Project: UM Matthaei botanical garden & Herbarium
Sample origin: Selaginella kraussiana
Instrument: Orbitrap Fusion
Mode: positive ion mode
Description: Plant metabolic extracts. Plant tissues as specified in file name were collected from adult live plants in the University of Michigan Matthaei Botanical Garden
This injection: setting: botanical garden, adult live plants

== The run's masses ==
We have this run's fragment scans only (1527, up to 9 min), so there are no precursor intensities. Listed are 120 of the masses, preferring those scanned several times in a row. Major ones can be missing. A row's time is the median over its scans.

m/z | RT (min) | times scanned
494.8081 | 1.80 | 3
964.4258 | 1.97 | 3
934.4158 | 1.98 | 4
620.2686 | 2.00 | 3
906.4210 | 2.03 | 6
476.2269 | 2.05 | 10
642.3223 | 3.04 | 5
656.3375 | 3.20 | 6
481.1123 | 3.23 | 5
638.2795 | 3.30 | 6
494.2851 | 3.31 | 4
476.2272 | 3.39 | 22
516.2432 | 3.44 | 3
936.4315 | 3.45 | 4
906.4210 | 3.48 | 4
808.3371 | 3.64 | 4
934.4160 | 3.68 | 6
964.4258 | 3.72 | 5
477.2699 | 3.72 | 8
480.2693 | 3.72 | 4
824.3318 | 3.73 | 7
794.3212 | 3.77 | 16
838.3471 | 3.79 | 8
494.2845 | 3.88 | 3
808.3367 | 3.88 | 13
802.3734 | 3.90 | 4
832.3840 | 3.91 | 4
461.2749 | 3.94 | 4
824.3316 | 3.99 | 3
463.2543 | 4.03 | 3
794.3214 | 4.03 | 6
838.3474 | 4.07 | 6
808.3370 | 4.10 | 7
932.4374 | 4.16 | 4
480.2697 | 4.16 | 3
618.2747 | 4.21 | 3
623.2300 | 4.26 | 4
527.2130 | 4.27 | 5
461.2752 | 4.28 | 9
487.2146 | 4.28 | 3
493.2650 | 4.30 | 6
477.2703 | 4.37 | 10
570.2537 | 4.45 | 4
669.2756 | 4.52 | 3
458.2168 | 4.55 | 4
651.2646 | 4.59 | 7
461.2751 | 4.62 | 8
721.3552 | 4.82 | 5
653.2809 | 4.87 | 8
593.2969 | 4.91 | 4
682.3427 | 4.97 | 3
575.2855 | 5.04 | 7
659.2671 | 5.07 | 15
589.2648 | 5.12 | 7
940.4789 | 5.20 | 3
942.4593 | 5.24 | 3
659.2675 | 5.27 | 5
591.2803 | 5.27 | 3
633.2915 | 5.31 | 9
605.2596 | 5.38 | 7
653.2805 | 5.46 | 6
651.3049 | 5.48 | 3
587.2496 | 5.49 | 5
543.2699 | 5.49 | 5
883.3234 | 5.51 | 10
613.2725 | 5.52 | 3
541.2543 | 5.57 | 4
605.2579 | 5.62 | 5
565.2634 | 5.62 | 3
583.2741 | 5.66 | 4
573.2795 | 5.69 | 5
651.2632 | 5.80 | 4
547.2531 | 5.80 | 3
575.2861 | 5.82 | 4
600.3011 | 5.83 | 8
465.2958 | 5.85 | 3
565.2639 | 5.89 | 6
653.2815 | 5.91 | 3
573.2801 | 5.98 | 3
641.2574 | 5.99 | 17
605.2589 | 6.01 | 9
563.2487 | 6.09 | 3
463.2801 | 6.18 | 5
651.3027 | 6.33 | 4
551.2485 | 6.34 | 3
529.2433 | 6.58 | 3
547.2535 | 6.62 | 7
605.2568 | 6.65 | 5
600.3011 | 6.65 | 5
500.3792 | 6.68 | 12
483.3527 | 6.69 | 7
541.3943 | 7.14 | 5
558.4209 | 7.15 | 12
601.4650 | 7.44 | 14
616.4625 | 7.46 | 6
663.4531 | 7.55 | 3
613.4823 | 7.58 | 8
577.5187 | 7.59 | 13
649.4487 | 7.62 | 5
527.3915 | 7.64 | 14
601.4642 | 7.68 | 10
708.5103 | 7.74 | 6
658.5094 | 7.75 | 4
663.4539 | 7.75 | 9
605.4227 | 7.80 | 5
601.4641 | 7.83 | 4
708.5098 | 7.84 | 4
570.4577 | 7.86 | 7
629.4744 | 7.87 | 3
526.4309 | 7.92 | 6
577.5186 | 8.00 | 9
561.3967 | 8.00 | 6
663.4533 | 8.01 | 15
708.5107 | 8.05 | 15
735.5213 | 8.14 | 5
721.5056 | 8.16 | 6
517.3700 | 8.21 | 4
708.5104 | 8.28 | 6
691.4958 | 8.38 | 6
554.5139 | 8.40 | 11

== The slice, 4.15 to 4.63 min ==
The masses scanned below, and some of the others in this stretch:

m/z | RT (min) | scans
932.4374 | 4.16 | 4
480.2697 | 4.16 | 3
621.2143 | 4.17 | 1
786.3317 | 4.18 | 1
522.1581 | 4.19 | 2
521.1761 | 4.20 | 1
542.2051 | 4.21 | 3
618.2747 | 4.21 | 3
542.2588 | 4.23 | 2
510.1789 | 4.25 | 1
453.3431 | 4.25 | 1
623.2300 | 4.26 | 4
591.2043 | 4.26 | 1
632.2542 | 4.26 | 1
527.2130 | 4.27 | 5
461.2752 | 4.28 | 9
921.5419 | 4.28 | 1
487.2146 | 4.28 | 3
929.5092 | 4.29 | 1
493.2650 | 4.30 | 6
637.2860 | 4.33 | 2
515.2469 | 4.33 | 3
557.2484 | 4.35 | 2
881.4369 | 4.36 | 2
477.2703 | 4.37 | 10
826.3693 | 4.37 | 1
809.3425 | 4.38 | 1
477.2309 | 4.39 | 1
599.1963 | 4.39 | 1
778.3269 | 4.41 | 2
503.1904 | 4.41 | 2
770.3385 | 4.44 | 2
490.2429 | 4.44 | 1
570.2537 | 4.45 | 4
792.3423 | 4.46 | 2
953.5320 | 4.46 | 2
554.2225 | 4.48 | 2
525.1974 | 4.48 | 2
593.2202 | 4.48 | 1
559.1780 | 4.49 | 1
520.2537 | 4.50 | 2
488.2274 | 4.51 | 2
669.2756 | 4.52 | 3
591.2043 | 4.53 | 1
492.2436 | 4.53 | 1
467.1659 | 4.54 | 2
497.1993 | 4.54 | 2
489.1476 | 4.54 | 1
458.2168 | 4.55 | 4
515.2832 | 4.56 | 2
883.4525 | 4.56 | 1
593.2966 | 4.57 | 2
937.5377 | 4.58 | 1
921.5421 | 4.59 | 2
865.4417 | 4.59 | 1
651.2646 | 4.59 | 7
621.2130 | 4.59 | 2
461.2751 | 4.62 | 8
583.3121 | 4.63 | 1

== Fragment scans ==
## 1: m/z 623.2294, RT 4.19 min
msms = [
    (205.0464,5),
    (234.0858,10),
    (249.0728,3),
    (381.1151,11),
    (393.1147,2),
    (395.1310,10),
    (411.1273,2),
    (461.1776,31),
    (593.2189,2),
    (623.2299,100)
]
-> Likely formula C28H40O14 ([M+Na]+, ion C28H40NaO14+). (p = 0.99).
Candidates for C28H40O14 [M+Na]+, with the chance of each: COc1cc(CCCO)cc(OC)c1OC(CO)C(O)c1cc(OC)c(OC2OC(CO)C(O)C(O)C2O)c(OC)c1 (in silico): 16% | something else: 84%
Peak assignments: 623.2299: C28H40NaO14+ precursor | 593.2189: C27H38NaO13+ (CH2O lost) | 461.1776: C22H30NaO9+ (C6H10O5 lost) | 395.1310: C17H24NaO9+ | 393.1147: C17H22NaO9+ | 381.1151: C16H22NaO9+ | 249.0728: C11H14NaO5+ | 234.0858: C11H15NaO4+• | 205.0464: C9H10NaO4+

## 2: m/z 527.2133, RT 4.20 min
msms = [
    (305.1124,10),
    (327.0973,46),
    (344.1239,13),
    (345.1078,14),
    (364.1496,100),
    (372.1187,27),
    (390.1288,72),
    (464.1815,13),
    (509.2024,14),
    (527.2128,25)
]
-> Likely formula C26H30N4O8 ([M+H]+, ion C26H31N4O8+). (p = 0.86).
Peak assignments: 527.2128: C26H31N4O8+ precursor | 509.2024: C26H29N4O7+ (H2O lost) | 464.1815: C25H26N3O6+ (CH5NO2 lost) | 390.1288: C18H20N3O7+ (C8H11NO lost) | 372.1187: C18H18N3O6+ (C8H13NO2 lost) | 364.1496: C17H22N3O6+ (C9H9NO2 lost) | 345.1078: C17H17N2O6+ (C9H14N2O2 lost) | 344.1239: C17H18N3O5+ (C9H13NO3 lost) | 327.0973: C17H15N2O5+ | 305.1124: C15H17N2O5+

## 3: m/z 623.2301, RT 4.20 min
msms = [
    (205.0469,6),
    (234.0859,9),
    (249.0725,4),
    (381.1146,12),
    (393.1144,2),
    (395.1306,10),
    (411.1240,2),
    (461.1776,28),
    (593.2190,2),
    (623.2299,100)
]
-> Likely formula C28H40O14 ([M+Na]+, ion C28H40NaO14+). (p = 0.99).
Candidates for C28H40O14 [M+Na]+, with the chance of each: COc1cc(CCCO)cc(OC)c1OC(CO)C(O)c1cc(OC)c(OC2OC(CO)C(O)C(O)C2O)c(OC)c1 (in silico): 16% | something else: 84%
Peak assignments: 623.2299: C28H40NaO14+ precursor | 593.2190: C27H38NaO13+ (CH2O lost) | 461.1776: C22H30NaO9+ (C6H10O5 lost) | 395.1306: C17H24NaO9+ | 393.1144: C17H22NaO9+ | 381.1146: C16H22NaO9+ | 249.0725: C11H14NaO5+ | 234.0859: C11H15NaO4+• | 205.0469: C9H10NaO4+

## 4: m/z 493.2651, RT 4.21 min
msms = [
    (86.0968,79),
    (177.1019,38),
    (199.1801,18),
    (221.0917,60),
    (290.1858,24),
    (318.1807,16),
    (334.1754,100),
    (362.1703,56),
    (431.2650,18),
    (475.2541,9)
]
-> Likely formula C24H36N4O7 ([M+H]+, ion C24H37N4O7+). (p = 0.99). Likely class: Carboxylic acids and derivatives.
Peak assignments: 475.2541: C24H35N4O6+ (H2O lost) | 431.2650: C23H35N4O4+ (CH2O3 lost) | 362.1703: C18H24N3O5+ (C6H13NO2 lost) | 334.1754: C17H24N3O4+ (C7H13NO3 lost) | 318.1807: C17H24N3O3+ (C7H13NO4 lost) | 290.1858: C16H24N3O2+ | 221.0917: C11H13N2O3+ | 199.1801: C11H23N2O+ | 177.1019: C10H13N2O+ | 86.0968: C5H12N+

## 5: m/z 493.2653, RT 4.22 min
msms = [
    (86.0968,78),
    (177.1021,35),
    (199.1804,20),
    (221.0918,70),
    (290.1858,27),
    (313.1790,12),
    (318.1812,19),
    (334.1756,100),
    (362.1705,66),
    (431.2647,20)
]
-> Likely formula C24H36N4O7 ([M+H]+, ion C24H37N4O7+). (p = 0.99). Likely class: Carboxylic acids and derivatives.
Peak assignments: 431.2647: C23H35N4O4+ (CH2O3 lost) | 362.1705: C18H24N3O5+ (C6H13NO2 lost) | 334.1756: C17H24N3O4+ (C7H13NO3 lost) | 318.1812: C17H24N3O3+ (C7H13NO4 lost) | 290.1858: C16H24N3O2+ | 221.0918: C11H13N2O3+ | 199.1804: C11H23N2O+ | 177.1021: C10H13N2O+ | 86.0968: C5H12N+

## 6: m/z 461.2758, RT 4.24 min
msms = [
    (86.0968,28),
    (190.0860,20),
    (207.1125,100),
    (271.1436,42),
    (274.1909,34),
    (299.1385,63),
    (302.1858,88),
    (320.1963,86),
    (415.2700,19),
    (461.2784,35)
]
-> The ion is C24H37N4O5+. (p = 1.00).
Peak assignments: 461.2784: C24H37N4O5+ precursor | 415.2700: C23H35N4O3+ (CH2O2 lost) | 320.1963: C17H26N3O3+ (C7H11NO2 lost) | 302.1858: C17H24N3O2+ (C7H13NO3 lost) | 299.1385: C17H19N2O3+ (C7H18N2O2 lost) | 274.1909: C16H24N3O+ (C8H13NO4 lost) | 271.1436: C16H19N2O2+ (C8H18N2O3 lost) | 207.1125: C11H15N2O2+ | 190.0860: C11H12NO2+ | 86.0968: C5H12N+

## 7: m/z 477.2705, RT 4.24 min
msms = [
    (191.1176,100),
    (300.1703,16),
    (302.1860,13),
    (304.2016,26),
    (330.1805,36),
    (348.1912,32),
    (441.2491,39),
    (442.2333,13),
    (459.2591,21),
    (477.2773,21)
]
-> Likely formula C24H36N4O6 ([M+H]+, ion C24H37N4O6+). (p = 0.98). Likely class: Polypeptides.
Peak assignments: 459.2591: C24H35N4O5+ (H2O lost) | 442.2333: C24H32N3O5+ (H2O + NH3 lost) | 441.2491: C24H33N4O4+ (2 H2O lost) | 348.1912: C18H26N3O4+ (C6H11NO2 lost) | 330.1805: C18H24N3O3+ (C6H13NO3 lost) | 304.2016: C17H26N3O2+ (C7H11NO4 lost) | 302.1860: C17H24N3O2+ (C7H13NO4 lost) | 300.1703: C17H22N3O2+ (C7H15NO4 lost) | 191.1176: C11H15N2O+

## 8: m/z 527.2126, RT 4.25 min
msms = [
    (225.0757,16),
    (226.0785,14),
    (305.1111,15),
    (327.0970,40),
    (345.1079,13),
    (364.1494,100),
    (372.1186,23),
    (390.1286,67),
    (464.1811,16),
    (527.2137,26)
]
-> Likely formula C26H30N4O8 ([M+H]+, ion C26H31N4O8+). (p = 0.85).
Peak assignments: 527.2137: C26H31N4O8+ precursor | 464.1811: C25H26N3O6+ (CH5NO2 lost) | 390.1286: C18H20N3O7+ (C8H11NO lost) | 372.1186: C18H18N3O6+ (C8H13NO2 lost) | 364.1494: C17H22N3O6+ (C9H9NO2 lost) | 345.1079: C17H17N2O6+ (C9H14N2O2 lost) | 327.0970: C17H15N2O5+ | 226.0785: C18H10+• | 225.0757: C11H13O5+

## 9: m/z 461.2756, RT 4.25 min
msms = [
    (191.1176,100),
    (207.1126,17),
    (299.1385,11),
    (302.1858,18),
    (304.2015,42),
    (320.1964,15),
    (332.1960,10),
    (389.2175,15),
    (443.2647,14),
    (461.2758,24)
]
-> The ion is C24H37N4O5+. (p = 1.00).
Peak assignments: 461.2758: C24H37N4O5+ precursor | 443.2647: C24H35N4O4+ (H2O lost) | 389.2175: C20H29N4O4+ (C4H8O lost) | 332.1960: C18H26N3O3+ (C6H11NO2 lost) | 320.1964: C17H26N3O3+ (C7H11NO2 lost) | 304.2015: C17H26N3O2+ (C7H11NO3 lost) | 302.1858: C17H24N3O2+ (C7H13NO3 lost) | 299.1385: C17H19N2O3+ (C7H18N2O2 lost) | 207.1126: C11H15N2O2+ | 191.1176: C11H15N2O+

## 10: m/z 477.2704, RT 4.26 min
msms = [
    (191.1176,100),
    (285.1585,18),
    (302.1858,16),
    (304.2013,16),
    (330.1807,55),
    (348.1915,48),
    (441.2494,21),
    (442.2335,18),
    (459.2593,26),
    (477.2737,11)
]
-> Likely formula C24H36N4O6 ([M+H]+, ion C24H37N4O6+). (p = 0.98). Likely class: Polypeptides.
Peak assignments: 477.2737: C24H37N4O6+ precursor | 459.2593: C24H35N4O5+ (H2O lost) | 442.2335: C24H32N3O5+ (H2O + NH3 lost) | 441.2494: C24H33N4O4+ (2 H2O lost) | 348.1915: C18H26N3O4+ (C6H11NO2 lost) | 330.1807: C18H24N3O3+ (C6H13NO3 lost) | 304.2013: C17H26N3O2+ (C7H11NO4 lost) | 302.1858: C17H24N3O2+ (C7H13NO4 lost) | 285.1585: C14H23NO5+• | 191.1176: C11H15N2O+

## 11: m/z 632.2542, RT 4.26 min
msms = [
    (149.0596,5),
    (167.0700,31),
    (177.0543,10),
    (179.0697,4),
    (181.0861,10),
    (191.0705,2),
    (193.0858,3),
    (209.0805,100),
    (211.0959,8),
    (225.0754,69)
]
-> Likely formula C28H38O15 ([M+NH4]+, ion C28H42NO15+). (p = 0.96).
Peak assignments: 225.0754: C11H13O5+ | 211.0959: C11H15O4+ | 209.0805: C11H13O4+ | 181.0861: C10H13O3+ | 177.0543: C10H9O3+ | 167.0700: C9H11O3+ | 149.0596: C9H9O2+

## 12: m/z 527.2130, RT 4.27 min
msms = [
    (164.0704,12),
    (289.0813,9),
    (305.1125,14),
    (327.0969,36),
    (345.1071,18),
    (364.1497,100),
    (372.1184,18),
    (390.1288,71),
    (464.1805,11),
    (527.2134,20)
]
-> Likely formula C26H30N4O8 ([M+H]+, ion C26H31N4O8+). (p = 0.86).
Peak assignments: 527.2134: C26H31N4O8+ precursor | 464.1805: C25H26N3O6+ (CH5NO2 lost) | 390.1288: C18H20N3O7+ (C8H11NO lost) | 372.1184: C18H18N3O6+ (C8H13NO2 lost) | 364.1497: C17H22N3O6+ (C9H9NO2 lost) | 345.1071: C17H17N2O6+ (C9H14N2O2 lost) | 327.0969: C17H15N2O5+ | 305.1125: C15H17N2O5+ | 289.0813: C14H13N2O5+ | 164.0704: C9H10NO2+

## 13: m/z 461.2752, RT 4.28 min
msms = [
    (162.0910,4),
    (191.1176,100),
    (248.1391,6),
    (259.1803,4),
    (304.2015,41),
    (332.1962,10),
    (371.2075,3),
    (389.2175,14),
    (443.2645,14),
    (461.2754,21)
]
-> Tentatively CCC(C)C1NC(=O)C(N)Cc2cc(ccc2OC)C=CNC(=O)C(C(C)(O)CC)NC1=O or a related isomer (C24H36N4O5, [M+H]+). (p = 0.52). Likely class: Polypeptides.
Candidates for C24H36N4O5 [M+H]+, with the chance of each: CCC(C)C1NC(=O)C(N)Cc2cc(ccc2OC)C=CNC(=O)C(C(C)(O)CC)NC1=O: 37% | something else: 63%
Peak assignments: 461.2754: C24H37N4O5+ precursor | 443.2645: C24H35N4O4+ (H2O lost) | 389.2175: C20H29N4O4+ (C4H8O lost) | 332.1962: C18H26N3O3+ (C6H11NO2 lost) | 304.2015: C17H26N3O2+ (C7H11NO3 lost) | 259.1803: C16H23N2O+ | 248.1391: C13H18N3O2+ | 191.1176: C11H15N2O+

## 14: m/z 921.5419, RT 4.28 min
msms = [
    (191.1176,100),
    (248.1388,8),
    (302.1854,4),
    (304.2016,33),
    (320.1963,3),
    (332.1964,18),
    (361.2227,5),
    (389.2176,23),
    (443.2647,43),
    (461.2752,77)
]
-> Comes out with scan 13, and the two masses fit one molecule, C24H36N4O5, as [M+H]+ there and [2M+H]+ here. The ion is then C48H73N8O10+.
Peak assignments: 332.1964: C18H26N3O3+ | 304.2016: C17H26N3O2+ | 248.1388: C13H18N3O2+ | 191.1176: C11H15N2O+

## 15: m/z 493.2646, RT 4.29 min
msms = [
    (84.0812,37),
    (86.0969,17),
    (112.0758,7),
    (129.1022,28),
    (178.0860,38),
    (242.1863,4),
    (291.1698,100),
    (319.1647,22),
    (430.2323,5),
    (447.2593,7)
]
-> Likely formula C24H36N4O7 ([M+H]+, ion C24H37N4O7+). (p = 0.87). Likely class: Carboxylic acids and derivatives. This scan alone may not settle the call.
Peak assignments: 447.2593: C23H35N4O5+ (CH2O2 lost) | 430.2323: C23H32N3O5+ (CH5NO2 lost) | 319.1647: C17H23N2O4+ (C7H14N2O3 lost) | 291.1698: C16H23N2O3+ | 178.0860: C10H12NO2+ | 129.1022: C6H13N2O+ | 112.0758: C6H10NO+ | 86.0969: C5H12N+ | 84.0812: C5H10N+

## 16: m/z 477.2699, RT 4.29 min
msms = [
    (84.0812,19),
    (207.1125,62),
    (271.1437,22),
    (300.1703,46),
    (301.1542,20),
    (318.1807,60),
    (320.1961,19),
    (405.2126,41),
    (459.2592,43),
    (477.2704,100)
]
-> Likely formula C24H36N4O6 ([M+H]+, ion C24H37N4O6+). (p = 0.97).
Peak assignments: 477.2704: C24H37N4O6+ precursor | 459.2592: C24H35N4O5+ (H2O lost) | 405.2126: C20H29N4O5+ (C4H8O lost) | 320.1961: C17H26N3O3+ (C7H11NO3 lost) | 318.1807: C17H24N3O3+ (C7H13NO3 lost) | 301.1542: C17H21N2O3+ (C7H16N2O3 lost) | 300.1703: C17H22N3O2+ (C7H15NO4 lost) | 271.1437: C16H19N2O2+ | 207.1125: C11H15N2O2+ | 84.0812: C5H10N+

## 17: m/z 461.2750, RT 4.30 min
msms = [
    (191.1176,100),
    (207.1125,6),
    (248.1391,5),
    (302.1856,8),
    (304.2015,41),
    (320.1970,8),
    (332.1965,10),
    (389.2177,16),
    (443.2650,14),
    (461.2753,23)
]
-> Tentatively CCC(C)C1NC(=O)C(N)Cc2cc(ccc2OC)C=CNC(=O)C(C(C)(O)CC)NC1=O or a related isomer (C24H36N4O5, [M+H]+). (p = 0.52). Likely class: Polypeptides.
Candidates for C24H36N4O5 [M+H]+, with the chance of each: CCC(C)C1NC(=O)C(N)Cc2cc(ccc2OC)C=CNC(=O)C(C(C)(O)CC)NC1=O: 37% | something else: 63%
Peak assignments: 461.2753: C24H37N4O5+ precursor | 443.2650: C24H35N4O4+ (H2O lost) | 389.2177: C20H29N4O4+ (C4H8O lost) | 332.1965: C18H26N3O3+ (C6H11NO2 lost) | 320.1970: C17H26N3O3+ (C7H11NO2 lost) | 304.2015: C17H26N3O2+ (C7H11NO3 lost) | 302.1856: C17H24N3O2+ (C7H13NO3 lost) | 248.1391: C13H18N3O2+ | 207.1125: C11H15N2O2+ | 191.1176: C11H15N2O+

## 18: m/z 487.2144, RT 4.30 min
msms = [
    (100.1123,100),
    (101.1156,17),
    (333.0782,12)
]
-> The ion is C21H36NaO11+. This scan alone may not settle the call. Much of the strong signal is not assigned to this ion.

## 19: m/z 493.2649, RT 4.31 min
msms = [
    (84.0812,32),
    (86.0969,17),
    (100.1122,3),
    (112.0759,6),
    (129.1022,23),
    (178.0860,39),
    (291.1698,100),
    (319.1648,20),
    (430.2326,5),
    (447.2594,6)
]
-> Likely formula C24H36N4O7 ([M+H]+, ion C24H37N4O7+). (p = 0.87). Likely class: Carboxylic acids and derivatives. This scan alone may not settle the call.
Peak assignments: 447.2594: C23H35N4O5+ (CH2O2 lost) | 430.2326: C23H32N3O5+ (CH5NO2 lost) | 319.1648: C17H23N2O4+ (C7H14N2O3 lost) | 291.1698: C16H23N2O3+ | 178.0860: C10H12NO2+ | 129.1022: C6H13N2O+ | 112.0759: C6H10NO+ | 86.0969: C5H12N+ | 84.0812: C5H10N+

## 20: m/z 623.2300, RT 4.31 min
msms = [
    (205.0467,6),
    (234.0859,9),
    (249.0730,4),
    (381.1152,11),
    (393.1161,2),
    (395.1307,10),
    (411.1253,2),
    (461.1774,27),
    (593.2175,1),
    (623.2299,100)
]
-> Likely formula C28H40O14 ([M+Na]+, ion C28H40NaO14+). (p = 0.99). Likely class: Lignan glycosides.
Candidates for C28H40O14 [M+Na]+, with the chance of each: COc1cc(CCCO)cc(OC)c1OC(CO)C(O)c1cc(OC)c(OC2OC(CO)C(O)C(O)C2O)c(OC)c1 (in silico): 16% | something else: 84%
Peak assignments: 623.2299: C28H40NaO14+ precursor | 461.1774: C22H30NaO9+ (C6H10O5 lost) | 411.1253: C17H24NaO10+ | 395.1307: C17H24NaO9+ | 393.1161: C17H22NaO9+ | 381.1152: C16H22NaO9+ | 249.0730: C11H14NaO5+ | 234.0859: C11H15NaO4+• | 205.0467: C9H10NaO4+

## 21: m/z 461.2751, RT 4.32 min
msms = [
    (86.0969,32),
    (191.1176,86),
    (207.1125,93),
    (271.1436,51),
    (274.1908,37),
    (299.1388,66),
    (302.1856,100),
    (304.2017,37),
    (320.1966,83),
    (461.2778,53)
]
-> Tentatively CCC(C)C1NC(=O)C(N)Cc2cc(ccc2OC)C=CNC(=O)C(C(C)(O)CC)NC1=O or a related isomer (C24H36N4O5, [M+H]+). (p = 0.51). Likely class: Polypeptides.
Candidates for C24H36N4O5 [M+H]+, with the chance of each: CCC(C)C1NC(=O)C(N)Cc2cc(ccc2OC)C=CNC(=O)C(C(C)(O)CC)NC1=O: 37% | something else: 63%
Peak assignments: 461.2778: C24H37N4O5+ precursor | 320.1966: C17H26N3O3+ (C7H11NO2 lost) | 304.2017: C17H26N3O2+ (C7H11NO3 lost) | 302.1856: C17H24N3O2+ (C7H13NO3 lost) | 299.1388: C17H19N2O3+ (C7H18N2O2 lost) | 274.1908: C16H24N3O+ (C8H13NO4 lost) | 271.1436: C16H19N2O2+ (C8H18N2O3 lost) | 207.1125: C11H15N2O2+ | 191.1176: C11H15N2O+ | 86.0969: C5H12N+

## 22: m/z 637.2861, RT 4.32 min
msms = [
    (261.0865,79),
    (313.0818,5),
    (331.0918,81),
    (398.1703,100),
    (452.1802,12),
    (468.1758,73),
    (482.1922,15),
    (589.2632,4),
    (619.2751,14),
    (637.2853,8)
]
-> Tentative formulas, best first: C33H41N4O9+ 0.13. Losses from the precursor: H2O to 619.2751.

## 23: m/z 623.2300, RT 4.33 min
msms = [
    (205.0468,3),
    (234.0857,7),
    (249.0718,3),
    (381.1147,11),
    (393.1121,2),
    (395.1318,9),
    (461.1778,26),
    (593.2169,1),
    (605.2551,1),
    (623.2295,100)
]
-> Likely formula C28H40O14 ([M+Na]+, ion C28H40NaO14+). (p = 0.99).
Candidates for C28H40O14 [M+Na]+, with the chance of each: COc1cc(CCCO)cc(OC)c1OC(CO)C(O)c1cc(OC)c(OC2OC(CO)C(O)C(O)C2O)c(OC)c1 (in silico): 16% | something else: 84%
Peak assignments: 623.2295: C28H40NaO14+ precursor | 461.1778: C22H30NaO9+ (C6H10O5 lost) | 395.1318: C17H24NaO9+ | 381.1147: C16H22NaO9+ | 234.0857: C11H15NaO4+• | 205.0468: C9H10NaO4+

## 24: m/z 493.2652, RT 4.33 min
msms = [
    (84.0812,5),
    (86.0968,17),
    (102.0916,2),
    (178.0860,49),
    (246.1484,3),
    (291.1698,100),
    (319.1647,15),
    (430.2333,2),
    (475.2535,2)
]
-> Likely formula C24H36N4O7 ([M+H]+, ion C24H37N4O7+). This scan alone may not settle the call. (p = 0.80).
Peak assignments: 319.1647: C17H23N2O4+ (C7H14N2O3 lost) | 291.1698: C16H23N2O3+ | 178.0860: C10H12NO2+ | 86.0968: C5H12N+ | 84.0812: C5H10N+

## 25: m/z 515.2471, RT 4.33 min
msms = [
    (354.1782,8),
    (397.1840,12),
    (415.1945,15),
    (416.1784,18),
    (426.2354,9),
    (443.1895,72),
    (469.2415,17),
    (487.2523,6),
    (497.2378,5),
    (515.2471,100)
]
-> Appears at about the same time as scan 4, and together they fit one molecule, C24H36N4O7, as [M+H]+ there and [M+Na]+ here. From this scan alone: Ion formula probably C25H39O11+. This scan alone may not settle the call. (p = 0.70).
Peak assignments: 515.2471: C25H39O11+ precursor | 497.2378: C25H37O10+ (H2O lost) | 487.2523: C24H39O10+ (CO lost) | 469.2415: C24H37O9+ (CH2O2 lost) | 443.1895: C21H31O10+ (C4H8O lost) | 415.1945: C20H31O9+ (C5H8O2 lost)

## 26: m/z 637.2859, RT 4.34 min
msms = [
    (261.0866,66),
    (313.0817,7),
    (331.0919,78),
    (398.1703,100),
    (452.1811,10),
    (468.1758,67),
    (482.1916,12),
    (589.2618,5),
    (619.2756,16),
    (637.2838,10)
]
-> Tentative formulas, best first: C33H41N4O9+ 0.08. Losses from the precursor: H2O to 619.2756.

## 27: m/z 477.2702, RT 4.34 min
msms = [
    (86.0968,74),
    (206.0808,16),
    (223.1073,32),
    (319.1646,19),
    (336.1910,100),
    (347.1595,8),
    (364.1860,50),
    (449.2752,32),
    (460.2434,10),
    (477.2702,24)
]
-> Likely formula C24H36N4O6 ([M+H]+, ion C24H37N4O6+). (p = 1.00). Likely class: Carboxylic acids and derivatives.
Peak assignments: 477.2702: C24H37N4O6+ precursor | 460.2434: C24H34N3O6+ (NH3 lost) | 449.2752: C23H37N4O5+ (CO lost) | 364.1860: C18H26N3O5+ (C6H11NO lost) | 347.1595: C18H23N2O5+ (C6H14N2O lost) | 336.1910: C17H26N3O4+ (C7H11NO2 lost) | 319.1646: C17H23N2O4+ (C7H14N2O2 lost) | 223.1073: C11H15N2O3+ | 206.0808: C11H12NO3+ | 86.0968: C5H12N+

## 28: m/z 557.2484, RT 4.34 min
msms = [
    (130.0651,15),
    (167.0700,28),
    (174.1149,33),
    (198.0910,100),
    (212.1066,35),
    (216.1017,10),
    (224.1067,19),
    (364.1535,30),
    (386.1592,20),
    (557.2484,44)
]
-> Tentative formulas, best first: C29H37N2O9+ 0.10. Fragments with one fitting formula: 130.0651 C9H8N+.

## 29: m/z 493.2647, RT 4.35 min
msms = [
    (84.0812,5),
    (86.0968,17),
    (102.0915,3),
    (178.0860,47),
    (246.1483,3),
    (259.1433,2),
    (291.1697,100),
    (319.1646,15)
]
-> Likely formula C24H36N4O7 ([M+H]+, ion C24H37N4O7+). (p = 0.86). Likely class: Carboxylic acids and derivatives. This scan alone may not settle the call.
Peak assignments: 319.1646: C17H23N2O4+ (C7H14N2O3 lost) | 291.1697: C16H23N2O3+ | 178.0860: C10H12NO2+ | 86.0968: C5H12N+ | 84.0812: C5H10N+

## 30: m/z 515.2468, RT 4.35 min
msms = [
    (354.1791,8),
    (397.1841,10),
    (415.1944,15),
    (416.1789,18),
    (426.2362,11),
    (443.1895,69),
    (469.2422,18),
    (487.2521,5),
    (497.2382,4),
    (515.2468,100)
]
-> Comes out with scan 4, and the two masses fit one molecule, C24H36N4O7, as [M+H]+ there and [M+Na]+ here. From this scan alone: Ion formula probably C25H39O11+. This scan alone may not settle the call. (p = 0.63).
Peak assignments: 515.2468: C25H39O11+ precursor | 497.2382: C25H37O10+ (H2O lost) | 487.2521: C24H39O10+ (CO lost) | 469.2422: C24H37O9+ (CH2O2 lost) | 443.1895: C21H31O10+ (C4H8O lost) | 397.1841: C20H29O8+ (C5H10O3 lost)

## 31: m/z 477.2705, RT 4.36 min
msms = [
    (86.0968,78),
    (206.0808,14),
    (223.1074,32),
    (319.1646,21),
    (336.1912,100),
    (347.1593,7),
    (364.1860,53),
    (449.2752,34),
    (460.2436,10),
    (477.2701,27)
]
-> Likely formula C24H36N4O6 ([M+H]+, ion C24H37N4O6+). (p = 1.00). Likely class: Carboxylic acids and derivatives.
Peak assignments: 477.2701: C24H37N4O6+ precursor | 460.2436: C24H34N3O6+ (NH3 lost) | 449.2752: C23H37N4O5+ (CO lost) | 364.1860: C18H26N3O5+ (C6H11NO lost) | 347.1593: C18H23N2O5+ (C6H14N2O lost) | 336.1912: C17H26N3O4+ (C7H11NO2 lost) | 319.1646: C17H23N2O4+ (C7H14N2O2 lost) | 223.1074: C11H15N2O3+ | 206.0808: C11H12NO3+ | 86.0968: C5H12N+

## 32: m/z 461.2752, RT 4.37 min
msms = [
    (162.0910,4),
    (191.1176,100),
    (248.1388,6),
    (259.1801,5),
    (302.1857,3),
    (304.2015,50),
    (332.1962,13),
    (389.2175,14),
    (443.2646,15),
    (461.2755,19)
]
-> Tentatively CCC(C)C1NC(=O)C(N)Cc2cc(ccc2OC)C=CNC(=O)C(C(C)(O)CC)NC1=O or a related isomer (C24H36N4O5, [M+H]+). (p = 0.52). Likely class: Polypeptides.
Candidates for C24H36N4O5 [M+H]+, with the chance of each: CCC(C)C1NC(=O)C(N)Cc2cc(ccc2OC)C=CNC(=O)C(C(C)(O)CC)NC1=O: 41% | something else: 59%
Peak assignments: 461.2755: C24H37N4O5+ precursor | 443.2646: C24H35N4O4+ (H2O lost) | 389.2175: C20H29N4O4+ (C4H8O lost) | 332.1962: C18H26N3O3+ (C6H11NO2 lost) | 304.2015: C17H26N3O2+ (C7H11NO3 lost) | 259.1801: C16H23N2O+ | 248.1388: C13H18N3O2+ | 191.1176: C11H15N2O+

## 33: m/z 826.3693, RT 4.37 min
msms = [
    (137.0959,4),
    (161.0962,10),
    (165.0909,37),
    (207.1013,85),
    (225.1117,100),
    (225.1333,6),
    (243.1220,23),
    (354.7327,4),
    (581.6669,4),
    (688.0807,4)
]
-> Likely formula C18H28O10 ([2M+NH4]+, ion C36H60NO20+). This ion alone may not settle the call. (p = 0.72).
Peak assignments: 243.1220: C12H19O5+ | 225.1333: C9H21O6+ | 225.1117: C12H17O4+ | 207.1013: C12H15O3+ | 165.0909: C10H13O2+ | 161.0962: C11H13O+ | 137.0959: C9H13O+

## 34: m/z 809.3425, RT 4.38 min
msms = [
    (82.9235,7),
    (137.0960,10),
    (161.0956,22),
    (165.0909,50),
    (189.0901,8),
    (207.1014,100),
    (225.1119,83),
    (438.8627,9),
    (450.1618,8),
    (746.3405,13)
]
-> Elutes with scan 33, and the two masses fit one molecule, C18H28O10, as [2M+NH4]+ there and [2M+H]+ here. The ion is then C36H57O20+.
Peak assignments: 225.1119: C12H17O4+ | 207.1014: C12H15O3+ | 165.0909: C10H13O2+ | 161.0956: C11H13O+ | 137.0960: C9H13O+

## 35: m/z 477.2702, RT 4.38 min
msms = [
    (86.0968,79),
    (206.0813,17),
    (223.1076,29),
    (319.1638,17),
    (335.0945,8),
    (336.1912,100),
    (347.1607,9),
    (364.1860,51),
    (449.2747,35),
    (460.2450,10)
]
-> Likely formula C24H36N4O6 ([M+H]+, ion C24H37N4O6+). (p = 0.99).
Peak assignments: 460.2450: C24H34N3O6+ (NH3 lost) | 449.2747: C23H37N4O5+ (CO lost) | 364.1860: C18H26N3O5+ (C6H11NO lost) | 347.1607: C18H23N2O5+ (C6H14N2O lost) | 336.1912: C17H26N3O4+ (C7H11NO2 lost) | 223.1076: C11H15N2O3+ | 206.0813: C11H12NO3+ | 86.0968: C5H12N+

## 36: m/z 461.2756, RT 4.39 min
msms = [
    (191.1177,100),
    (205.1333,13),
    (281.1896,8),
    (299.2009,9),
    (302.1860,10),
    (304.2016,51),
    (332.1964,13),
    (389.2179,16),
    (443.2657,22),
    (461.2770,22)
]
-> Tentatively CCC(C)C1NC(=O)C(N)Cc2cc(ccc2OC)C=CNC(=O)C(C(C)(O)CC)NC1=O or a related isomer (C24H36N4O5, [M+H]+). (p = 0.51). Likely class: Polypeptides.
Candidates for C24H36N4O5 [M+H]+, with the chance of each: CCC(C)C1NC(=O)C(N)Cc2cc(ccc2OC)C=CNC(=O)C(C(C)(O)CC)NC1=O: 37% | something else: 63%
Peak assignments: 461.2770: C24H37N4O5+ precursor | 443.2657: C24H35N4O4+ (H2O lost) | 389.2179: C20H29N4O4+ (C4H8O lost) | 332.1964: C18H26N3O3+ (C6H11NO2 lost) | 304.2016: C17H26N3O2+ (C7H11NO3 lost) | 302.1860: C17H24N3O2+ (C7H13NO3 lost) | 299.2009: C20H27O2+ (C4H10N4O3 lost) | 281.1896: C20H25O+ (C4H12N4O4 lost) | 205.1333: C12H17N2O+ | 191.1177: C11H15N2O+

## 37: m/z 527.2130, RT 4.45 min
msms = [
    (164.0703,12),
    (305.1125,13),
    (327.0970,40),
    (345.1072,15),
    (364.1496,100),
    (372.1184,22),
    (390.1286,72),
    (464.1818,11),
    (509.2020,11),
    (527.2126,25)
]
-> Likely formula C26H30N4O8 ([M+H]+, ion C26H31N4O8+). (p = 0.86).
Peak assignments: 527.2126: C26H31N4O8+ precursor | 509.2020: C26H29N4O7+ (H2O lost) | 464.1818: C25H26N3O6+ (CH5NO2 lost) | 390.1286: C18H20N3O7+ (C8H11NO lost) | 372.1184: C18H18N3O6+ (C8H13NO2 lost) | 364.1496: C17H22N3O6+ (C9H9NO2 lost) | 345.1072: C17H17N2O6+ (C9H14N2O2 lost) | 327.0970: C17H15N2O5+ | 305.1125: C15H17N2O5+ | 164.0703: C9H10NO2+

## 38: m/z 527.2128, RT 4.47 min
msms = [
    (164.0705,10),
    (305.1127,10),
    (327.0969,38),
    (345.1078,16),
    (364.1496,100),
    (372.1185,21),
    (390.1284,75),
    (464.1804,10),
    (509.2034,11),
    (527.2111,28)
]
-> Likely formula C26H30N4O8 ([M+H]+, ion C26H31N4O8+). (p = 0.86).
Peak assignments: 527.2111: C26H31N4O8+ precursor | 509.2034: C26H29N4O7+ (H2O lost) | 464.1804: C25H26N3O6+ (CH5NO2 lost) | 390.1284: C18H20N3O7+ (C8H11NO lost) | 372.1185: C18H18N3O6+ (C8H13NO2 lost) | 364.1496: C17H22N3O6+ (C9H9NO2 lost) | 345.1078: C17H17N2O6+ (C9H14N2O2 lost) | 327.0969: C17H15N2O5+ | 305.1127: C15H17N2O5+ | 164.0705: C9H10NO2+

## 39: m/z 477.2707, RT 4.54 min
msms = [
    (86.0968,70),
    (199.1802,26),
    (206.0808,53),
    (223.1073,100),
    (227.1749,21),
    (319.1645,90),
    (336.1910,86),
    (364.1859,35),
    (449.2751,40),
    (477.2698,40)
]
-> Likely formula C24H36N4O6 ([M+H]+, ion C24H37N4O6+). (p = 1.00). Likely class: Carboxylic acids and derivatives.
Peak assignments: 477.2698: C24H37N4O6+ precursor | 449.2751: C23H37N4O5+ (CO lost) | 364.1859: C18H26N3O5+ (C6H11NO lost) | 336.1910: C17H26N3O4+ (C7H11NO2 lost) | 319.1645: C17H23N2O4+ (C7H14N2O2 lost) | 227.1749: C12H23N2O2+ | 223.1073: C11H15N2O3+ | 206.0808: C11H12NO3+ | 199.1802: C11H23N2O+ | 86.0968: C5H12N+

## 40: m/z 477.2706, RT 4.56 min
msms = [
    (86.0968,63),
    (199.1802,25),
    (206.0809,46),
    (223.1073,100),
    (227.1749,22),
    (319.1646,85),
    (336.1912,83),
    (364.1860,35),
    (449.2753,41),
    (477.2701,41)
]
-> Likely formula C24H36N4O6 ([M+H]+, ion C24H37N4O6+). (p = 1.00). Likely class: Carboxylic acids and derivatives.
Peak assignments: 477.2701: C24H37N4O6+ precursor | 449.2753: C23H37N4O5+ (CO lost) | 364.1860: C18H26N3O5+ (C6H11NO lost) | 336.1912: C17H26N3O4+ (C7H11NO2 lost) | 319.1646: C17H23N2O4+ (C7H14N2O2 lost) | 227.1749: C12H23N2O2+ | 223.1073: C11H15N2O3+ | 206.0809: C11H12NO3+ | 199.1802: C11H23N2O+ | 86.0968: C5H12N+

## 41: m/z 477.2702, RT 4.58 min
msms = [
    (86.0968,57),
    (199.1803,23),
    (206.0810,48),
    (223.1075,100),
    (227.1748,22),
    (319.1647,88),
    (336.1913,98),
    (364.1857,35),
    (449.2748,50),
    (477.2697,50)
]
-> Likely formula C24H36N4O6 ([M+H]+, ion C24H37N4O6+). (p = 1.00). Likely class: Carboxylic acids and derivatives.
Peak assignments: 477.2697: C24H37N4O6+ precursor | 449.2748: C23H37N4O5+ (CO lost) | 364.1857: C18H26N3O5+ (C6H11NO lost) | 336.1913: C17H26N3O4+ (C7H11NO2 lost) | 319.1647: C17H23N2O4+ (C7H14N2O2 lost) | 227.1748: C12H23N2O2+ | 223.1075: C11H15N2O3+ | 206.0810: C11H12NO3+ | 199.1803: C11H23N2O+ | 86.0968: C5H12N+

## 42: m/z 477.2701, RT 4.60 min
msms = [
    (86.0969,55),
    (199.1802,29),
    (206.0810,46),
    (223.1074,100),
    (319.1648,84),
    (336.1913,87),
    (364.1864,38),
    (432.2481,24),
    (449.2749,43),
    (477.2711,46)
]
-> Likely formula C24H36N4O6 ([M+H]+, ion C24H37N4O6+). (p = 0.99). Likely class: Carboxylic acids and derivatives.
Peak assignments: 477.2711: C24H37N4O6+ precursor | 449.2749: C23H37N4O5+ (CO lost) | 432.2481: C23H34N3O5+ (CH3NO lost) | 364.1864: C18H26N3O5+ (C6H11NO lost) | 336.1913: C17H26N3O4+ (C7H11NO2 lost) | 319.1648: C17H23N2O4+ (C7H14N2O2 lost) | 223.1074: C11H15N2O3+ | 206.0810: C11H12NO3+ | 199.1802: C11H23N2O+ | 86.0969: C5H12N+

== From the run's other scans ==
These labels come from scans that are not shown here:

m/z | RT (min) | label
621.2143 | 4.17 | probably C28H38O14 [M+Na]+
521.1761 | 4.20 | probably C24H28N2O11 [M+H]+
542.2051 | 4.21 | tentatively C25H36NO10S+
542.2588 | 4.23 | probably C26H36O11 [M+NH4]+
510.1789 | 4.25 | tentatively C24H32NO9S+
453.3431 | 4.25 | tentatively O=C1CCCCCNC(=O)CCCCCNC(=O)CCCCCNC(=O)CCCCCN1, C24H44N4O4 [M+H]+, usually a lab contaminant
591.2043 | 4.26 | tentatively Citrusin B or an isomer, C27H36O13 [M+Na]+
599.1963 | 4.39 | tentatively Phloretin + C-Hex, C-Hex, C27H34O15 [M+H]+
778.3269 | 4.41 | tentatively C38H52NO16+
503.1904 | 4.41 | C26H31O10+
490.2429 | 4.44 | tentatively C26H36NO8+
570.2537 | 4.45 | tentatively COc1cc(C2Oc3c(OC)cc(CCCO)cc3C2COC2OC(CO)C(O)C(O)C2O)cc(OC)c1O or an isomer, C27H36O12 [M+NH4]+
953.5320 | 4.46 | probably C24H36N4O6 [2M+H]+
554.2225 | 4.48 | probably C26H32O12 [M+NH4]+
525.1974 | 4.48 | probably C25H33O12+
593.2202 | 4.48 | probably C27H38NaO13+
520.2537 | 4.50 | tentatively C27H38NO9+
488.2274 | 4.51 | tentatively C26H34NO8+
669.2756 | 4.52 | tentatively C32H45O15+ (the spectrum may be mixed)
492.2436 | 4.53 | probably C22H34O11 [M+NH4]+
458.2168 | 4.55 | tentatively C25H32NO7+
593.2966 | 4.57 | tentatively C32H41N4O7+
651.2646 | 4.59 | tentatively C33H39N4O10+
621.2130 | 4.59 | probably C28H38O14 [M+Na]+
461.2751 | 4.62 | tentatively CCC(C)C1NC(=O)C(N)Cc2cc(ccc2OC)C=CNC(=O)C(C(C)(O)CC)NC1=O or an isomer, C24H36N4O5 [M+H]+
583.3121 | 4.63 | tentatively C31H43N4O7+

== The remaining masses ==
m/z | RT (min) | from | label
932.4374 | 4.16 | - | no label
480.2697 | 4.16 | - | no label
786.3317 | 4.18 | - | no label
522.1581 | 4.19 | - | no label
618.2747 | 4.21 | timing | probably [M+NH4]+ of the molecule that gives 623.2300 (C28H40O14)
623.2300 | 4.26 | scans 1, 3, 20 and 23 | probably C28H40O14 [M+Na]+
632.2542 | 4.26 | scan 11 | probably C28H38O15 [M+NH4]+
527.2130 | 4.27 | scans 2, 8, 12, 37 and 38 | probably C26H30N4O8 [M+H]+
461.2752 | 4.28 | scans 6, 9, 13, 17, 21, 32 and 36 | tentatively CCC(C)C1NC(=O)C(N)Cc2cc(ccc2OC)C=CNC(=O)C(C(C)(O)CC)NC1=O or an isomer, C24H36N4O5 [M+H]+
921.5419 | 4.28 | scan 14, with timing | probably [2M+H]+ of the molecule that gives 461.2752 (C24H36N4O5)
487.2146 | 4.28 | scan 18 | probably C21H36NaO11+ (the spectrum may be mixed)
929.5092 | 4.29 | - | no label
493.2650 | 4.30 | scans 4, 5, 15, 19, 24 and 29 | probably C24H36N4O7 [M+H]+
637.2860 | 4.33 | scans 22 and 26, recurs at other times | no label (perhaps background, or a peak's tail)
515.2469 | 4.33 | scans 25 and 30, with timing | tentatively C25H39O11+, though it may just be [M+Na]+ of the molecule that gives 493.2650 (C24H36N4O7)
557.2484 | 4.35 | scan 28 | no label
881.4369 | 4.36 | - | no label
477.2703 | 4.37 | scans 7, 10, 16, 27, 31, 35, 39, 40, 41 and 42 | probably C24H36N4O6 [M+H]+
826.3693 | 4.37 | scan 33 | probably C18H28O10 [2M+NH4]+
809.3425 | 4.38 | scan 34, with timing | probably [2M+H]+ of the molecule that gives 826.3693 (C18H28O10)
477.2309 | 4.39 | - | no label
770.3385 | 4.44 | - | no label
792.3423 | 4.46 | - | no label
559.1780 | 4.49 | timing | probably [M+Na]+ of the molecule that gives 554.2225 (C26H32O12)
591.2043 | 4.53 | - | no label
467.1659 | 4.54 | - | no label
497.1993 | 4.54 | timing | probably [M+Na]+ of the molecule that gives 492.2436 (C22H34O11)
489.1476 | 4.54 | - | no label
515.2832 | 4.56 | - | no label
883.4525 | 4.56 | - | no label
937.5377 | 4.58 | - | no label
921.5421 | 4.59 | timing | probably [2M+H]+ of the molecule that gives 461.2751 (C24H36N4O5)
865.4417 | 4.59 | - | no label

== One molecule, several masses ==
- At 4.26 min, 2 masses probably come from one molecule, C28H40O14: 623.2300 [M+Na]+ and 618.2747 [M+NH4]+.
- At 4.28 min, 2 masses probably come from one molecule, tentatively CCC(C)C1NC(=O)C(N)Cc2cc(ccc2OC)C=CNC(=O)C(C(C)(O)CC)NC1=O or an isomer (C24H36N4O5): 461.2752 [M+H]+ and 921.5419 [2M+H]+.
- At 4.37 min, 2 masses probably come from one molecule, C18H28O10: 826.3693 [2M+NH4]+ and 809.3425 [2M+H]+.
- At 4.48 min, 2 masses probably come from one molecule, C26H32O12: 554.2225 [M+NH4]+ and 559.1780 [M+Na]+.
- At 4.53 min, 2 masses probably come from one molecule, C22H34O11: 492.2436 [M+NH4]+ and 497.1993 [M+Na]+.
- At 4.62 min, 2 masses probably come from one molecule, tentatively CCC(C)C1NC(=O)C(N)Cc2cc(ccc2OC)C=CNC(=O)C(C(C)(O)CC)NC1=O or an isomer (C24H36N4O5): 461.2751 [M+H]+ and 921.5421 [2M+H]+.